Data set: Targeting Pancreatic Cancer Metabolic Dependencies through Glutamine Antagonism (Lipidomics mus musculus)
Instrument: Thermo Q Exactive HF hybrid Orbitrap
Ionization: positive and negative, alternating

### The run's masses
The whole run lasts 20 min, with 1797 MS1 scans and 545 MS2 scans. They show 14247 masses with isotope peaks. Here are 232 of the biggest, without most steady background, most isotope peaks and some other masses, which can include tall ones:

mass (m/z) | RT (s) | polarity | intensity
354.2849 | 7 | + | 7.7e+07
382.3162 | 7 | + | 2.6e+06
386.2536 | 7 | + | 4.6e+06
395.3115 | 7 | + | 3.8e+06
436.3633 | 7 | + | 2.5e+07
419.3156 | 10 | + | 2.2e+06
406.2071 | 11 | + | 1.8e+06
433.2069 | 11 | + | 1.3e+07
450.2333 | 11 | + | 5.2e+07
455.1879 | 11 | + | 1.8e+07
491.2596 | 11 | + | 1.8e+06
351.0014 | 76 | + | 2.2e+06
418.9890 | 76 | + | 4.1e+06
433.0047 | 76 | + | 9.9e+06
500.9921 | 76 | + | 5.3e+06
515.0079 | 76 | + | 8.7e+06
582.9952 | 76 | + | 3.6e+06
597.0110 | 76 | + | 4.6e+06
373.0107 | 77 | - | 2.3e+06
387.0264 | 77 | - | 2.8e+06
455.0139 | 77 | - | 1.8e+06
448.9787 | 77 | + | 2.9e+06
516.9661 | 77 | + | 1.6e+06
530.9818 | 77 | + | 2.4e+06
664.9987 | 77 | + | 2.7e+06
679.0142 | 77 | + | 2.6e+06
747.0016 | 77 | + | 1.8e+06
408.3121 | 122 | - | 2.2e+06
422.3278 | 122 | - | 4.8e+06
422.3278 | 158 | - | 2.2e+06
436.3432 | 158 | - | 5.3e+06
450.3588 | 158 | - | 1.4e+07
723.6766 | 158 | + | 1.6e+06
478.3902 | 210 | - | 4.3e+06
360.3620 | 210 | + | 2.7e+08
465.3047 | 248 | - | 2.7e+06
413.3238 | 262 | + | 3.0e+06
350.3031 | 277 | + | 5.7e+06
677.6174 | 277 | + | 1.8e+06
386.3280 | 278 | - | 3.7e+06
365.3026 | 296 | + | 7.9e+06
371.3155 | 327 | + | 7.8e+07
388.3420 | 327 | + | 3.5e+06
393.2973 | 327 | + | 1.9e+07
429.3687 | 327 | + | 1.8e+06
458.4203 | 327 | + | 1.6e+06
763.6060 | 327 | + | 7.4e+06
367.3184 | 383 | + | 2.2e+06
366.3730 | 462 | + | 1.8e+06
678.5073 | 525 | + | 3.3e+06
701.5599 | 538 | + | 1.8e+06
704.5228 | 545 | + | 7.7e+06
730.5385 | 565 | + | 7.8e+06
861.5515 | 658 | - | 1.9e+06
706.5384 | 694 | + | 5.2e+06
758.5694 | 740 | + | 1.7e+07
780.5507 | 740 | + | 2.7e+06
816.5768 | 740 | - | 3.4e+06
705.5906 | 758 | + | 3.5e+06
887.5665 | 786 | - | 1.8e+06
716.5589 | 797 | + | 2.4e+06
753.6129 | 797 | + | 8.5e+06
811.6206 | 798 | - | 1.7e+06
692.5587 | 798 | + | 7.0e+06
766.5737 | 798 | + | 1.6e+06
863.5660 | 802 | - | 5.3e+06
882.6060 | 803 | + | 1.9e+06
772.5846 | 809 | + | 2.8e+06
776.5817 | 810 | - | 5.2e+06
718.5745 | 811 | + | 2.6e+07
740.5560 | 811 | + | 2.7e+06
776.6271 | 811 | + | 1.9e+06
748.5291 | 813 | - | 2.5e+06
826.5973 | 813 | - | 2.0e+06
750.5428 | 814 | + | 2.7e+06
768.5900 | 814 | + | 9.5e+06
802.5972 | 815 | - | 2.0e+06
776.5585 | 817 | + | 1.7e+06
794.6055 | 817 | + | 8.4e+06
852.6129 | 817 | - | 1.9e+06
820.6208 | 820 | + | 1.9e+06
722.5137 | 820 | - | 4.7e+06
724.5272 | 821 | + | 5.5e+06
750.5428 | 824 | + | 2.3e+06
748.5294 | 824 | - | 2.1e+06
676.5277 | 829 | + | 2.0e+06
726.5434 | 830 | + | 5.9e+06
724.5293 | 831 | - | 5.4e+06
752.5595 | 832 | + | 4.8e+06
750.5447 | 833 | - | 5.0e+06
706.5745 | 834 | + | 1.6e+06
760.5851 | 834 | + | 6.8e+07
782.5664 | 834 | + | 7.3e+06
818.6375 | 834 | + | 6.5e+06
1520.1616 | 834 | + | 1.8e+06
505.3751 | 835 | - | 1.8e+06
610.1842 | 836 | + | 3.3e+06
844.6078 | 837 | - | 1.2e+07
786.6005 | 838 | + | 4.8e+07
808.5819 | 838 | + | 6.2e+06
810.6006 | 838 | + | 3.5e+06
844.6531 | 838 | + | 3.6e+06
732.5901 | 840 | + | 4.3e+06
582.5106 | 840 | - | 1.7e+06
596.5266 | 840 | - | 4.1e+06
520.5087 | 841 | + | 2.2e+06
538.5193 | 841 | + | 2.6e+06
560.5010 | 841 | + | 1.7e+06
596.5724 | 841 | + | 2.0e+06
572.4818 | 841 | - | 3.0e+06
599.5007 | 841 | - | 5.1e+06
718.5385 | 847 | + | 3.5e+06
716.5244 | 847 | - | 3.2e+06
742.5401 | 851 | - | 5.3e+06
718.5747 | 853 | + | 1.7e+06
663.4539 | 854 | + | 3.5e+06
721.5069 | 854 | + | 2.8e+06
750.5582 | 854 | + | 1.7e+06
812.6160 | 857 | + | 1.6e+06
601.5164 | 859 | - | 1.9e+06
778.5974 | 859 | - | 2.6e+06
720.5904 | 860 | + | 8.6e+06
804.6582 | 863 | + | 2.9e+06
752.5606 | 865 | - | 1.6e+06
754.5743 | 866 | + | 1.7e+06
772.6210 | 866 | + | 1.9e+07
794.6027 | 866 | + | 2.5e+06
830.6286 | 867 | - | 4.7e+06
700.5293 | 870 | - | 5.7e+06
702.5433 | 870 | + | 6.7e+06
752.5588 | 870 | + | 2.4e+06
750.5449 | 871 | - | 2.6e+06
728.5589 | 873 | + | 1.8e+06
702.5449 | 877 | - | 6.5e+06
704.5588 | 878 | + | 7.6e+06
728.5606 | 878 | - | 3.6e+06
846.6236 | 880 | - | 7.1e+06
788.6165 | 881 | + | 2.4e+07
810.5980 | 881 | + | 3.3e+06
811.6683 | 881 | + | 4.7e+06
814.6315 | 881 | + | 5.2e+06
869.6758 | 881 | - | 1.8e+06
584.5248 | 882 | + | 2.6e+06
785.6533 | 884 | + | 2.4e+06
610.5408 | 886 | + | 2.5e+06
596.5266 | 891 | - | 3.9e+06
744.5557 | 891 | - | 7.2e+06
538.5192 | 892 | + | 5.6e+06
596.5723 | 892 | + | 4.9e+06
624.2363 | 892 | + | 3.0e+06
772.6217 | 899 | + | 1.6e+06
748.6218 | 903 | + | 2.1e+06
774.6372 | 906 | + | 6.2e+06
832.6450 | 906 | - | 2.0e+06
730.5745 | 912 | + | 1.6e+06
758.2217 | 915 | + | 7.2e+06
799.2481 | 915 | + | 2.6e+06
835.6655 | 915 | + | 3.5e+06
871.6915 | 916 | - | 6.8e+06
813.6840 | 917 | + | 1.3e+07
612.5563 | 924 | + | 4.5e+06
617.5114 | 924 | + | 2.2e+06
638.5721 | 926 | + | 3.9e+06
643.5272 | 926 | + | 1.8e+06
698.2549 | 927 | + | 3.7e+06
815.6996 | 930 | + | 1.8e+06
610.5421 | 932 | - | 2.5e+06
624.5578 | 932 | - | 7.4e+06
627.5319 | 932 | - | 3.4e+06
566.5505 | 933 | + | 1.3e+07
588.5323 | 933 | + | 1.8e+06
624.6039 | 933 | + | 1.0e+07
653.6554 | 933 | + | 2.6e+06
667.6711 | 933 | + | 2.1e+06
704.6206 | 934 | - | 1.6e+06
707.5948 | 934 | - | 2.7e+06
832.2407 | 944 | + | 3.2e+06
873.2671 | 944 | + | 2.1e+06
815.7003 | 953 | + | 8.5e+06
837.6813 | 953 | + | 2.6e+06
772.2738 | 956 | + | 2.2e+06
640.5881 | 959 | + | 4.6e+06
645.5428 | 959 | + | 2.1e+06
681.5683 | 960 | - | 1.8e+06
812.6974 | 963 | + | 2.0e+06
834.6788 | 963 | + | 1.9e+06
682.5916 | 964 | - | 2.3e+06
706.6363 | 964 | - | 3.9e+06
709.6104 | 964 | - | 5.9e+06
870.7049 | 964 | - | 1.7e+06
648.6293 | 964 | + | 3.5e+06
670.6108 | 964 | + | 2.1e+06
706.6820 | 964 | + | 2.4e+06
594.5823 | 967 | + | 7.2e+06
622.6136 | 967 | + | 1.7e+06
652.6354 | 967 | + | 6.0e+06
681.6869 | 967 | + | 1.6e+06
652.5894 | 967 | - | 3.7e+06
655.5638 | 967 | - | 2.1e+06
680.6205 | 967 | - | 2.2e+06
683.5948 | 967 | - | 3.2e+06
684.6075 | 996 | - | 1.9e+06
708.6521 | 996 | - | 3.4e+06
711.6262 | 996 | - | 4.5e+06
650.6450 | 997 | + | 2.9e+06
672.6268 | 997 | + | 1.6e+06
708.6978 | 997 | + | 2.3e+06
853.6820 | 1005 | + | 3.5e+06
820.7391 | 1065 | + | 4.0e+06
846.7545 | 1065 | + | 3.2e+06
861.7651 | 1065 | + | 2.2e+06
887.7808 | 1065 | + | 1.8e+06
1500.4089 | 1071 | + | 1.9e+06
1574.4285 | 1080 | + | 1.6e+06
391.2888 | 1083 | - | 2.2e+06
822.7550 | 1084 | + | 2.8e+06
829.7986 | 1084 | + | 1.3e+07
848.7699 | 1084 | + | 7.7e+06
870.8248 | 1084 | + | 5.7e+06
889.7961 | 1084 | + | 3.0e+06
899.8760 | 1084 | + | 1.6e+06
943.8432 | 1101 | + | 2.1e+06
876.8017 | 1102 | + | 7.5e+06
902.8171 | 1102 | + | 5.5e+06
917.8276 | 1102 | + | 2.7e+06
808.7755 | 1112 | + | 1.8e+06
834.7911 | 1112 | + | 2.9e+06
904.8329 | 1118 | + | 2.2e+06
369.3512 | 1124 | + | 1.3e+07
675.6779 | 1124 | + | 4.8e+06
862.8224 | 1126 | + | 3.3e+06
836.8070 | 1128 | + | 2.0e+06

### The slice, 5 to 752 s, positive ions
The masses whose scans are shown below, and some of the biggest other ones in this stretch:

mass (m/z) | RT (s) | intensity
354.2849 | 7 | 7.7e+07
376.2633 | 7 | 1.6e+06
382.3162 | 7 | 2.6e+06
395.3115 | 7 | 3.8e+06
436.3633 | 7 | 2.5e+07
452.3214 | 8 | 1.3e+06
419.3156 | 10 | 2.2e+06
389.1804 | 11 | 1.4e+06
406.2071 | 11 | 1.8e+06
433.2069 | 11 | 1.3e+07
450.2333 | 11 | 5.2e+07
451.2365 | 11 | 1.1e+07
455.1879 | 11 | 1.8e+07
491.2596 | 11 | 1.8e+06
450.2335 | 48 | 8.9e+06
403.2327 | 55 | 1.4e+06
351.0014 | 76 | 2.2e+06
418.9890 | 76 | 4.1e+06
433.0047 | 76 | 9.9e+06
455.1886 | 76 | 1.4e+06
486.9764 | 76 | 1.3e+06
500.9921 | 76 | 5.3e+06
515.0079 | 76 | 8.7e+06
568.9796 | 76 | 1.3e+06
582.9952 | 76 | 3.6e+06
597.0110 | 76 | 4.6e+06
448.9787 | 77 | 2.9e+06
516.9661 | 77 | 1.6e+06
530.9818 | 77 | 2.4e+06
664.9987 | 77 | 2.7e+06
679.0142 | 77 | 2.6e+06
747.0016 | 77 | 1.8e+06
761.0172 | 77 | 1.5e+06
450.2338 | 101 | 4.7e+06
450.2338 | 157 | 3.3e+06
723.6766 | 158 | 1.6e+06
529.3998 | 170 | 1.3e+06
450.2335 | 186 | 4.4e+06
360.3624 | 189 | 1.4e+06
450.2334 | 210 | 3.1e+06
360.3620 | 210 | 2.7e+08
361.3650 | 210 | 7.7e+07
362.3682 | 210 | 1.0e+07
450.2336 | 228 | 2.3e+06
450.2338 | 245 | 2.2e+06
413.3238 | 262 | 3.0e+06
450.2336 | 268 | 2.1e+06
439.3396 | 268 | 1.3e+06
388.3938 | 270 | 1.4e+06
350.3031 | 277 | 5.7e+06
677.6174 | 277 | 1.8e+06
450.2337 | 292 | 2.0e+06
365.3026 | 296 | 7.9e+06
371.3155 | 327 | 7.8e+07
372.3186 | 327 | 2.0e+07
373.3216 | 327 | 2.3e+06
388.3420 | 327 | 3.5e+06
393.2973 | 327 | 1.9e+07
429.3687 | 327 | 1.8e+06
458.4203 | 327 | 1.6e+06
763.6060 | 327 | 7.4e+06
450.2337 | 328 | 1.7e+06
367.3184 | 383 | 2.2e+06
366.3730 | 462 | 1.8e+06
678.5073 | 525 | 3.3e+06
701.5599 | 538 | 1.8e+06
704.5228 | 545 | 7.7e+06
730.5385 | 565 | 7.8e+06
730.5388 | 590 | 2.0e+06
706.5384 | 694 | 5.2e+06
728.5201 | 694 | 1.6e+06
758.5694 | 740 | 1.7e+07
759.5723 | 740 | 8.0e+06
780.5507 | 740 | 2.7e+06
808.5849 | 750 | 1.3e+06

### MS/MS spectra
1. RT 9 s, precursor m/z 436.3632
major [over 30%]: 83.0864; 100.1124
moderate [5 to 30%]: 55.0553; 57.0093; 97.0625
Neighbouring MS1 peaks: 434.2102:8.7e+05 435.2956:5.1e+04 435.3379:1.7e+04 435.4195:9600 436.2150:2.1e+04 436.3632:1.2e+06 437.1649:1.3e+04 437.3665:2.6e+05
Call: Candidate ion formulas, none certain: C23H50NO6+, score 0.73. If C23H50NO6+: peaks explained: 83.0864 C6H11+, 55.0553 C4H7+.

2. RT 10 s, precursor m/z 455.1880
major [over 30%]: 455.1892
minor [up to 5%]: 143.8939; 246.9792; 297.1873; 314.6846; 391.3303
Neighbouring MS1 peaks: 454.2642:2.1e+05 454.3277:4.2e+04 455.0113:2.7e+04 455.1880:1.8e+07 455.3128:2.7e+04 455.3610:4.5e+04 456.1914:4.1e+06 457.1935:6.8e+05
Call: Tentative composition C20H32NaO10+. This ion alone may not settle the call.

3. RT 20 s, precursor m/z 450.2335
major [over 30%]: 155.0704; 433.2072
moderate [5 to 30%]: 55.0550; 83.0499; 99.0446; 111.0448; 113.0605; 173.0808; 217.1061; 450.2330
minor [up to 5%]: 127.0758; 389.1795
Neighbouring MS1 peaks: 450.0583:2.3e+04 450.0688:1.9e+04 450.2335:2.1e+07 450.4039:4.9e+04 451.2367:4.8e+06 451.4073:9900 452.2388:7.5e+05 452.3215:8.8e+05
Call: Elutes with scan 2, and together they fit one molecule, C20H32O10, as [M+Na]+ there and [M+NH4]+ here. That would make the ion C20H36NO10+.

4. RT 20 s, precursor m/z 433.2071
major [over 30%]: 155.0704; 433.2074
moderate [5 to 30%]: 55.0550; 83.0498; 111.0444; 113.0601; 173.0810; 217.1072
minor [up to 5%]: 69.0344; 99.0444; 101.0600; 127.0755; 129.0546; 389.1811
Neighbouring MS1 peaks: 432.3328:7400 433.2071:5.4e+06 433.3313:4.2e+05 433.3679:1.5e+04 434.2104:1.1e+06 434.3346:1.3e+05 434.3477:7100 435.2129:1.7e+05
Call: Elutes with scan 2, and together they fit one molecule, C20H32O10, as [M+Na]+ there and [M+H]+ here. That would make the ion C20H33O10+.
Possible structures (probability):
- 1,4,7,14,17,20-hexaoxacyclohexacosane-8,13,21,26-tetrone, O=C1CCCCC(=O)OCCOCCOC(=O)CCCCC(=O)OCCOCCO1 as [M+H]+, p=50%
- Lactone G (AA-DEG), O=C1CCCCC(=O)OCCOCCO1 as [2M+H]+, p=4%
- none of these, p=46%

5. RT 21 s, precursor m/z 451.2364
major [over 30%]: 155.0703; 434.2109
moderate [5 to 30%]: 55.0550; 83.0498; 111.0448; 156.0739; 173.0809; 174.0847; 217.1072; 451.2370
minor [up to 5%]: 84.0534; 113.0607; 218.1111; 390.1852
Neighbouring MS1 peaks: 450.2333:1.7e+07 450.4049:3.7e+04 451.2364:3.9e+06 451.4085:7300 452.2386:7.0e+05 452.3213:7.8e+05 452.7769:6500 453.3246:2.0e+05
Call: Composition C20H36NO10+; not identified further. The selected precursor is its M+1 isotope peak.

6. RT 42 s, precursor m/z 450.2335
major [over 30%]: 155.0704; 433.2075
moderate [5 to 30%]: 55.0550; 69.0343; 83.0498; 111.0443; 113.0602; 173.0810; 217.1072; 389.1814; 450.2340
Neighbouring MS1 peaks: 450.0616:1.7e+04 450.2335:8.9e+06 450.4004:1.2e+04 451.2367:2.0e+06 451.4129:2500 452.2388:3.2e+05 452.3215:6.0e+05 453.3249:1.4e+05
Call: Composition C20H36NO10+; not identified further.

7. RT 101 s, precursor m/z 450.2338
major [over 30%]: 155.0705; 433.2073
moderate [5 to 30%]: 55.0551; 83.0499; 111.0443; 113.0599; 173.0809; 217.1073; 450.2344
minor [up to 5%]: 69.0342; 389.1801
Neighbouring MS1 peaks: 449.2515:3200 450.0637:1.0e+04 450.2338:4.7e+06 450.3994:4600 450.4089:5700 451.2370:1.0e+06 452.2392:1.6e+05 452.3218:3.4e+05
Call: Composition C20H36NO10+; not identified further.

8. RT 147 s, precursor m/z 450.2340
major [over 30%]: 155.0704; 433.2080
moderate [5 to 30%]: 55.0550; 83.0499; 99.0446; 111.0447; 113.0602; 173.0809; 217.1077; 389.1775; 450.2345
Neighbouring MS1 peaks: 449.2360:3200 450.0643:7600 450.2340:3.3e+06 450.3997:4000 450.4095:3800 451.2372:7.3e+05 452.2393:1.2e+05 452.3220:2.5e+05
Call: Composition C20H36NO10+; not identified further.

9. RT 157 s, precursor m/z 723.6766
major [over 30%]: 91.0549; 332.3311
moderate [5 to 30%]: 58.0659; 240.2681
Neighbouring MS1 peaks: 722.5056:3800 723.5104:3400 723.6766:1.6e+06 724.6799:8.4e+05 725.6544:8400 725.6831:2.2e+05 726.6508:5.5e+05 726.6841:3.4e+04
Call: Fragments with one fitting formula: 91.0549 C7H7+, 58.0659 C3H8N+.

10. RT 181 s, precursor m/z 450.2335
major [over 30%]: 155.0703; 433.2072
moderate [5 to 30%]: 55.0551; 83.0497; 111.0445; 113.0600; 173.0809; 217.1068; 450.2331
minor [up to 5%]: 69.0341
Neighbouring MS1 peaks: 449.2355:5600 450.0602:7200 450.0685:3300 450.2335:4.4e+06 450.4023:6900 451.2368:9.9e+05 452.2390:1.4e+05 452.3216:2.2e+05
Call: Composition C20H36NO10+; not identified further. This scan alone may not settle the call.

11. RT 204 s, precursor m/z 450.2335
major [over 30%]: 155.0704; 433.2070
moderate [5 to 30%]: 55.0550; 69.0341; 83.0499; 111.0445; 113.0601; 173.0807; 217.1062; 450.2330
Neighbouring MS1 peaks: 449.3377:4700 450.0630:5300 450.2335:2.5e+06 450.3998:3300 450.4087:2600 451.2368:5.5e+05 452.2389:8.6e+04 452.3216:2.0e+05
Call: Fragments with one fitting formula: 113.0601 C6H9O2+, 111.0445 C6H7O2+, 83.0499 C5H7O+, 69.0341 C4H5O+, 55.0550 C4H7+.

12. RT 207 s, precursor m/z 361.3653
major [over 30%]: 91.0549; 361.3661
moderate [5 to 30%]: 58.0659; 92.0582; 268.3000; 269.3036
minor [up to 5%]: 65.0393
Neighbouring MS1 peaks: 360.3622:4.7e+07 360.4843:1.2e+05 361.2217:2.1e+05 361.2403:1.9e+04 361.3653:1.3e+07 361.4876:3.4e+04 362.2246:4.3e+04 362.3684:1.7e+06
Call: [M]+ of C25H46N: Cetalkonium, CCCCCCCCCCCCCCCC[N+](C)(C)Cc1ccccc1, or an isomer much like it. The selected precursor is its M+1 isotope peak.

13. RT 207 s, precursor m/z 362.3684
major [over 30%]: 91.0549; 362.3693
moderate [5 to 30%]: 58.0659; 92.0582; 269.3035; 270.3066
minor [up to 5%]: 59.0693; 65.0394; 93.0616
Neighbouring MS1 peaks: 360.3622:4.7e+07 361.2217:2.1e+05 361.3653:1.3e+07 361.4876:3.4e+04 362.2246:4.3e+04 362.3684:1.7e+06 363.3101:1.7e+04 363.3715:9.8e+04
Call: Fragments with one fitting formula: 91.0549 C7H7+, 65.0394 C5H5+, 58.0659 C3H8N+.

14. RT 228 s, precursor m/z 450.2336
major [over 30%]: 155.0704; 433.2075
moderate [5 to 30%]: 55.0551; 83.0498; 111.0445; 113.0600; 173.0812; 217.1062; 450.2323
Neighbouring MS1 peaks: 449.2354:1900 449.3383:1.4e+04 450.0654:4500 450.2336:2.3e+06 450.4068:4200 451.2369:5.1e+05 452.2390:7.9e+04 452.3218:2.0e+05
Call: Composition C20H36NO10+; not identified further.

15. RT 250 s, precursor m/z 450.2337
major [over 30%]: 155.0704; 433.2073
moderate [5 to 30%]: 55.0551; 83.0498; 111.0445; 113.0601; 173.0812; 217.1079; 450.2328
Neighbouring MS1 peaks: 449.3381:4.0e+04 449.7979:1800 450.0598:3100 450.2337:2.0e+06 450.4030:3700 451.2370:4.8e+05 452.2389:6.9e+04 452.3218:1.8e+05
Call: Composition C20H36NO10+; not identified further.

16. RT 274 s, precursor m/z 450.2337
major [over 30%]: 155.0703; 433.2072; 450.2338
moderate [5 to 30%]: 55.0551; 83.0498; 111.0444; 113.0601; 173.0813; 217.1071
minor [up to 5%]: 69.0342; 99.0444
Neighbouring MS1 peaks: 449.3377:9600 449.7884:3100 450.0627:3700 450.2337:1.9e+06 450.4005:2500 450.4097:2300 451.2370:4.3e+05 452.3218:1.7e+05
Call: Tentative composition C20H36NO10+. This scan alone may not settle the call.

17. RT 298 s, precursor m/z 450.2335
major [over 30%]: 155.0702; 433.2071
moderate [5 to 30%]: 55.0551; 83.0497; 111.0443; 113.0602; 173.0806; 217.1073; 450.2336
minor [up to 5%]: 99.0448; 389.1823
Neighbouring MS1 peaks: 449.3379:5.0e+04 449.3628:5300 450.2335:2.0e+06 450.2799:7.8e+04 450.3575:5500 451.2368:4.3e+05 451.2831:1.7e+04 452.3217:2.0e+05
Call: Tentative composition C20H36NO10+. The call may need more than this one scan.

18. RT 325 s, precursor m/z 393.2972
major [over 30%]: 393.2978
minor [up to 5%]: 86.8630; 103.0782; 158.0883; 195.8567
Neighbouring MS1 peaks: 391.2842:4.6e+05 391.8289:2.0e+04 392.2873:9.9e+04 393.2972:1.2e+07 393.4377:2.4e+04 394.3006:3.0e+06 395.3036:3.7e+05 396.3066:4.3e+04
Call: Composition C22H42NaO4+; not identified further. This ion alone may not settle the call.

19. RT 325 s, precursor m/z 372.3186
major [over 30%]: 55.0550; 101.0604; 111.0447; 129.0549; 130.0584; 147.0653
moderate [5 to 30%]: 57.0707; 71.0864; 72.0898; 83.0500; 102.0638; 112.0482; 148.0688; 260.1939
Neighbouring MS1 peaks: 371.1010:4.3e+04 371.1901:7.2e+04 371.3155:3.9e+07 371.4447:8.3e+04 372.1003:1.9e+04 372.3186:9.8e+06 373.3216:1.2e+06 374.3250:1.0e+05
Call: Likely Di(2-ethylhexyl) adipate, CCCCC(CC)COC(=O)CCCCC(=O)OCC(CC)CCCC (C22H42O4, [M+H]+). The selected precursor is its M+1 isotope peak.

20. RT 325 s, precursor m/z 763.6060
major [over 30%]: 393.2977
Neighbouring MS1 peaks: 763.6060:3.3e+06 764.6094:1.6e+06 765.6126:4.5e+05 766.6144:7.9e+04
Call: Elutes with scan 18, and the two masses fit one molecule, C22H42O4, as [M+Na]+ there and [2M+Na]+ here. That would make the ion C44H84NaO8+.

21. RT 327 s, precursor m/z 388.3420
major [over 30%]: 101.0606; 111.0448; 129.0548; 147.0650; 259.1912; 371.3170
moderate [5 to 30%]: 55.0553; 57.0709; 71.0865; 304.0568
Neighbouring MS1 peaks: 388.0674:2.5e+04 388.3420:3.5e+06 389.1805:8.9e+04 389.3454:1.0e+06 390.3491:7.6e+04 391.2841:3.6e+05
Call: Comes out with scan 18, and the two masses fit one molecule, C22H42O4, as [M+Na]+ there and [M+NH4]+ here. Likely Di(2-ethylhexyl) adipate, CCCCC(CC)COC(=O)CCCCC(=O)OCC(CC)CCCC (C22H42O4, [M+NH4]+). Likely class: Fatty Acyls.
Possible structures for C22H42O4 [M+NH4]+ (probability):
- Di(2-ethylhexyl) adipate, CCCCC(CC)COC(=O)CCCCC(=O)OCC(CC)CCCC, p=90%
- none of these, p=10%

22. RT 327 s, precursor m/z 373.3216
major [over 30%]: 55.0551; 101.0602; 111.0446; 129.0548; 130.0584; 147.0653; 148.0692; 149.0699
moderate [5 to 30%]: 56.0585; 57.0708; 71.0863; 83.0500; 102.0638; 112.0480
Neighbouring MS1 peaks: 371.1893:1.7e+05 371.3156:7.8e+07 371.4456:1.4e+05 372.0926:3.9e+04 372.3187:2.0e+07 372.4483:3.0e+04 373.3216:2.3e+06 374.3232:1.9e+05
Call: Fragments with one fitting formula: 111.0446 C6H7O2+, 101.0602 C5H9O2+, 83.0500 C5H7O+, 71.0863 C5H11+.

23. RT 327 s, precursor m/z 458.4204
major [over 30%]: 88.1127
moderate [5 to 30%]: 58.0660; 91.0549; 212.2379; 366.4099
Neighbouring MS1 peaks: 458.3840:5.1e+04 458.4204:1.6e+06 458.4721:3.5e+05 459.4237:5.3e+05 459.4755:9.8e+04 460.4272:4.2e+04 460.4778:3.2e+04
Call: Tentative composition C27H56NO4+.
Possible structures (probability):
- CCCCC(=O)OCC(C)(CC)COC(CCC(C)(CC)NC(CC)CC)(OC)C(C)C as [M+H]+, p=8%
- 2-decoxy-2-tridecyl-1,3-dioxan-5-one, CCCCCCCCCCCCCC1(OCCCCCCCCCC)OCC(=O)CO1 as [M+NH4]+, p=3%
- none of these, p=89%

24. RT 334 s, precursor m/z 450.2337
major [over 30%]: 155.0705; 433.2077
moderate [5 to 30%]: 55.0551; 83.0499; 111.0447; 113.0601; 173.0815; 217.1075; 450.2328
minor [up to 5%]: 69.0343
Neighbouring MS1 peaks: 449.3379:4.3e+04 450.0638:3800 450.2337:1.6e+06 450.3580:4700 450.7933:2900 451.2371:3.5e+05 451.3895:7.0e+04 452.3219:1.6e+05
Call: Fragment formulas: 217.1075 C10H17O5+, 173.0815 C8H13O4+, 155.0705 C8H11O3+, 111.0447 C6H7O2+, 83.0499 C5H7O+, 55.0551 C4H7+. Composition C20H36NO10+; not identified further.

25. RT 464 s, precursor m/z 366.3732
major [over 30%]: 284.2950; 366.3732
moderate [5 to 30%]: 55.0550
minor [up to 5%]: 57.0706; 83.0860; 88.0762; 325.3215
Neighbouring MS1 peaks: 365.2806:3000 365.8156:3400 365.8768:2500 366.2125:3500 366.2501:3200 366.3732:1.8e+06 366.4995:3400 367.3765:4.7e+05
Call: Fragments with one fitting formula: 88.0762 C4H10NO+, 83.0860 C6H11+, 57.0706 C4H9+, 55.0550 C4H7+.

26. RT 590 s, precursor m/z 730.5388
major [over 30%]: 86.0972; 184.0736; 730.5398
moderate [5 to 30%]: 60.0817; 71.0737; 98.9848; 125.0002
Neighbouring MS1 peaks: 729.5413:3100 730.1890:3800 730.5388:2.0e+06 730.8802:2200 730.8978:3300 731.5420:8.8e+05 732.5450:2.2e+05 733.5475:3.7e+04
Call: Peaks explained: 184.0736 C5H15NO4P+, 125.0002 C2H6O4P+, 98.9848 H4O4P+, 86.0972 C5H12N+. PC 32:2, C40H76NO8P, [M+H]+; phosphatidylcholine by its class-specific fragments. Sum composition; the individual chains are not resolved.

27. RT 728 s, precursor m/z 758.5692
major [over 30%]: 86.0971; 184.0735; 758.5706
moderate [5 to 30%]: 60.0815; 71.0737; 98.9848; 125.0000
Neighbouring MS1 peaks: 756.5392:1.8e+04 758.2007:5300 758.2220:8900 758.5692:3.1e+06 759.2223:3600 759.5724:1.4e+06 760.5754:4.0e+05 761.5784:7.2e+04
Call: Level 3: PC 34:2 | C42H80NO8P | [M+H]+.

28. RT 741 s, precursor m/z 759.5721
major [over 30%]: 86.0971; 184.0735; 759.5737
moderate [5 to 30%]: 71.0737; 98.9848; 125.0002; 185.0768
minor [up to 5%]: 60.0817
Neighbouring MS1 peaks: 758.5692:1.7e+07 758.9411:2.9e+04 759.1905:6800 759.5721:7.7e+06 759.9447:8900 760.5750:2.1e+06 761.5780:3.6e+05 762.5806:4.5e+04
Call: Lipid PC 34:2 (C42H80NO8P, [M+H]+); chains and positions are not fixed. The selected precursor is its M+1 isotope peak.

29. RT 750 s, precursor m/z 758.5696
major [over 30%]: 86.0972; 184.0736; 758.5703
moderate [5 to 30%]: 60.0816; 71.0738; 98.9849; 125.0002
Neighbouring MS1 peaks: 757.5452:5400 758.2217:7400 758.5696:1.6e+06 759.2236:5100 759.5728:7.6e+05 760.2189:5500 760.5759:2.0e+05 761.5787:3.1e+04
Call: Assigned ions: 184.0736 C5H15NO4P+, 86.0972 C5H12N+. Fragments are those of a phosphatidylcholine. Mass fits PC 34:2, C42H80NO8P, as [M+H]+.

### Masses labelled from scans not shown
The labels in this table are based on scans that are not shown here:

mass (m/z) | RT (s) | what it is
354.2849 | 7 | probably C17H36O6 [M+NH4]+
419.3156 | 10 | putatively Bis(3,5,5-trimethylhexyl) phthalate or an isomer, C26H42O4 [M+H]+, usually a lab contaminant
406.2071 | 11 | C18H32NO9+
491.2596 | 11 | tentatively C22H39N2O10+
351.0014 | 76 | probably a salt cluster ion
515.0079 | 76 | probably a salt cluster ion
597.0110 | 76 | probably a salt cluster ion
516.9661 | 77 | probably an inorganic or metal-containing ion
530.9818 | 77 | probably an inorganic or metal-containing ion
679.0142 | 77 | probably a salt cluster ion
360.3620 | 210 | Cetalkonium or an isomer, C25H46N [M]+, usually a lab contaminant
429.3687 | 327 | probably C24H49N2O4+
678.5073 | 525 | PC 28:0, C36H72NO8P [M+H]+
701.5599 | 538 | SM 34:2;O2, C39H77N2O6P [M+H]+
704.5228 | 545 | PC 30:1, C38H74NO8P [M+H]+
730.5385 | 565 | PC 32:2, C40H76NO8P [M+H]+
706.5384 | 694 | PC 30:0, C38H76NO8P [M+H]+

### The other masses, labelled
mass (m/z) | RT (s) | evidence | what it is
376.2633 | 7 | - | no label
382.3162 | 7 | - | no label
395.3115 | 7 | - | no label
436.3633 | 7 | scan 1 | no label
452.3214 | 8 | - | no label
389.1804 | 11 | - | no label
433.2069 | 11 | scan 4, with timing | probably [M+H]+ of the molecule that gives 450.2333 (C20H32O10)
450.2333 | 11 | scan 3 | C20H36NO10+, which with 433.2069 and 455.1879 fits [M+NH4]+ of C20H32O10
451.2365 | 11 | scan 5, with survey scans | probably an isotope peak of 450.2333
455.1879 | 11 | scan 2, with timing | probably [M+Na]+ of the molecule that gives 450.2333 (C20H32O10)
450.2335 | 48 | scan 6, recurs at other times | C20H36NO10+ (perhaps background, or a peak's tail)
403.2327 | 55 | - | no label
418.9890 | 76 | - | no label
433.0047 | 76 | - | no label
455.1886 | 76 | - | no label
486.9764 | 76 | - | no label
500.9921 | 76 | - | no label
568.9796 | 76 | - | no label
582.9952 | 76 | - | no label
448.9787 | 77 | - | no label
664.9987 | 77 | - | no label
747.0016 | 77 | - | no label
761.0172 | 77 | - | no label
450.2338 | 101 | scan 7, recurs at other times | probably C20H36NO10+ (perhaps background, or a peak's tail)
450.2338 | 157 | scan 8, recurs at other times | C20H36NO10+ (perhaps background, or a peak's tail)
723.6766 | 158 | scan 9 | no label
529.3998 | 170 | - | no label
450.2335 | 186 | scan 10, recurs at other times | probably C20H36NO10+ (perhaps background, or a peak's tail)
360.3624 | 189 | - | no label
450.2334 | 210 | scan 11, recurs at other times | no label (perhaps background, or a peak's tail)
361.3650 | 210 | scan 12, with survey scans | probably an isotope peak of 360.3620
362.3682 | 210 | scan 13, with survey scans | probably an isotope peak of 360.3620
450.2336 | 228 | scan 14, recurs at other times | C20H36NO10+ (perhaps background, or a peak's tail)
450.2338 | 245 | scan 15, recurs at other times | C20H36NO10+ (perhaps background, or a peak's tail)
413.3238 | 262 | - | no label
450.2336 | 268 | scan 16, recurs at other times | tentatively C20H36NO10+ (perhaps background, or a peak's tail)
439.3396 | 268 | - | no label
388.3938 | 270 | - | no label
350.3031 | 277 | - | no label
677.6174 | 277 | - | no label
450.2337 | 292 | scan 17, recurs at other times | tentatively C20H36NO10+ (perhaps background, or a peak's tail)
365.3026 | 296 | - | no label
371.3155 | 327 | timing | probably [M+H]+ of the molecule that gives 388.3420 (likely Di(2-ethylhexyl) adipate), usually a lab contaminant
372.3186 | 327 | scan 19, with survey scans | probably an isotope peak of 371.3155
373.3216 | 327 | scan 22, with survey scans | probably an isotope peak of 371.3155
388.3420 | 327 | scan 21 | likely Di(2-ethylhexyl) adipate, C22H42O4 [M+NH4]+, usually a lab contaminant
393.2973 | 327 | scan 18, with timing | probably [M+Na]+ of the molecule that gives 388.3420 (likely Di(2-ethylhexyl) adipate), usually a lab contaminant
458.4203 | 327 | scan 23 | tentatively C27H56NO4+
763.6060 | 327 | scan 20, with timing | probably [2M+Na]+ of the molecule that gives 388.3420 (likely Di(2-ethylhexyl) adipate), usually a lab contaminant
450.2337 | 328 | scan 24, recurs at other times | C20H36NO10+ (perhaps background, or a peak's tail)
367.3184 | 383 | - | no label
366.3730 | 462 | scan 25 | no label
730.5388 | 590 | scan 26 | PC 32:2, C40H76NO8P [M+H]+
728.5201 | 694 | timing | probably [M+Na]+ of the molecule that gives 706.5384 (PC 30:0)
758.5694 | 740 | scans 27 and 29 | PC 34:2, C42H80NO8P [M+H]+
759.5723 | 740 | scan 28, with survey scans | probably an isotope peak of 758.5694
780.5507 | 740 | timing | probably [M+Na]+ of the molecule that gives 758.5694 (PC 34:2)
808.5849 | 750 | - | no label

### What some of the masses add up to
- At 11 s, 3 masses probably come from one molecule, C20H32O10: 450.2333 [M+NH4]+, 433.2069 [M+H]+ and 455.1879 [M+Na]+.
- At 327 s, 4 masses probably come from one molecule, likely Di(2-ethylhexyl) adipate (C22H42O4), usually a lab contaminant: 388.3420 [M+NH4]+, 371.3155 [M+H]+, 393.2973 [M+Na]+ and 763.6060 [2M+Na]+.
- At 694 s, 2 masses probably come from one molecule, PC 30:0 (C38H76NO8P): 706.5384 [M+H]+ and 728.5201 [M+Na]+.
- At 740 s, 2 masses probably come from one molecule, PC 34:2 (C42H80NO8P): 758.5694 [M+H]+ and 780.5507 [M+Na]+.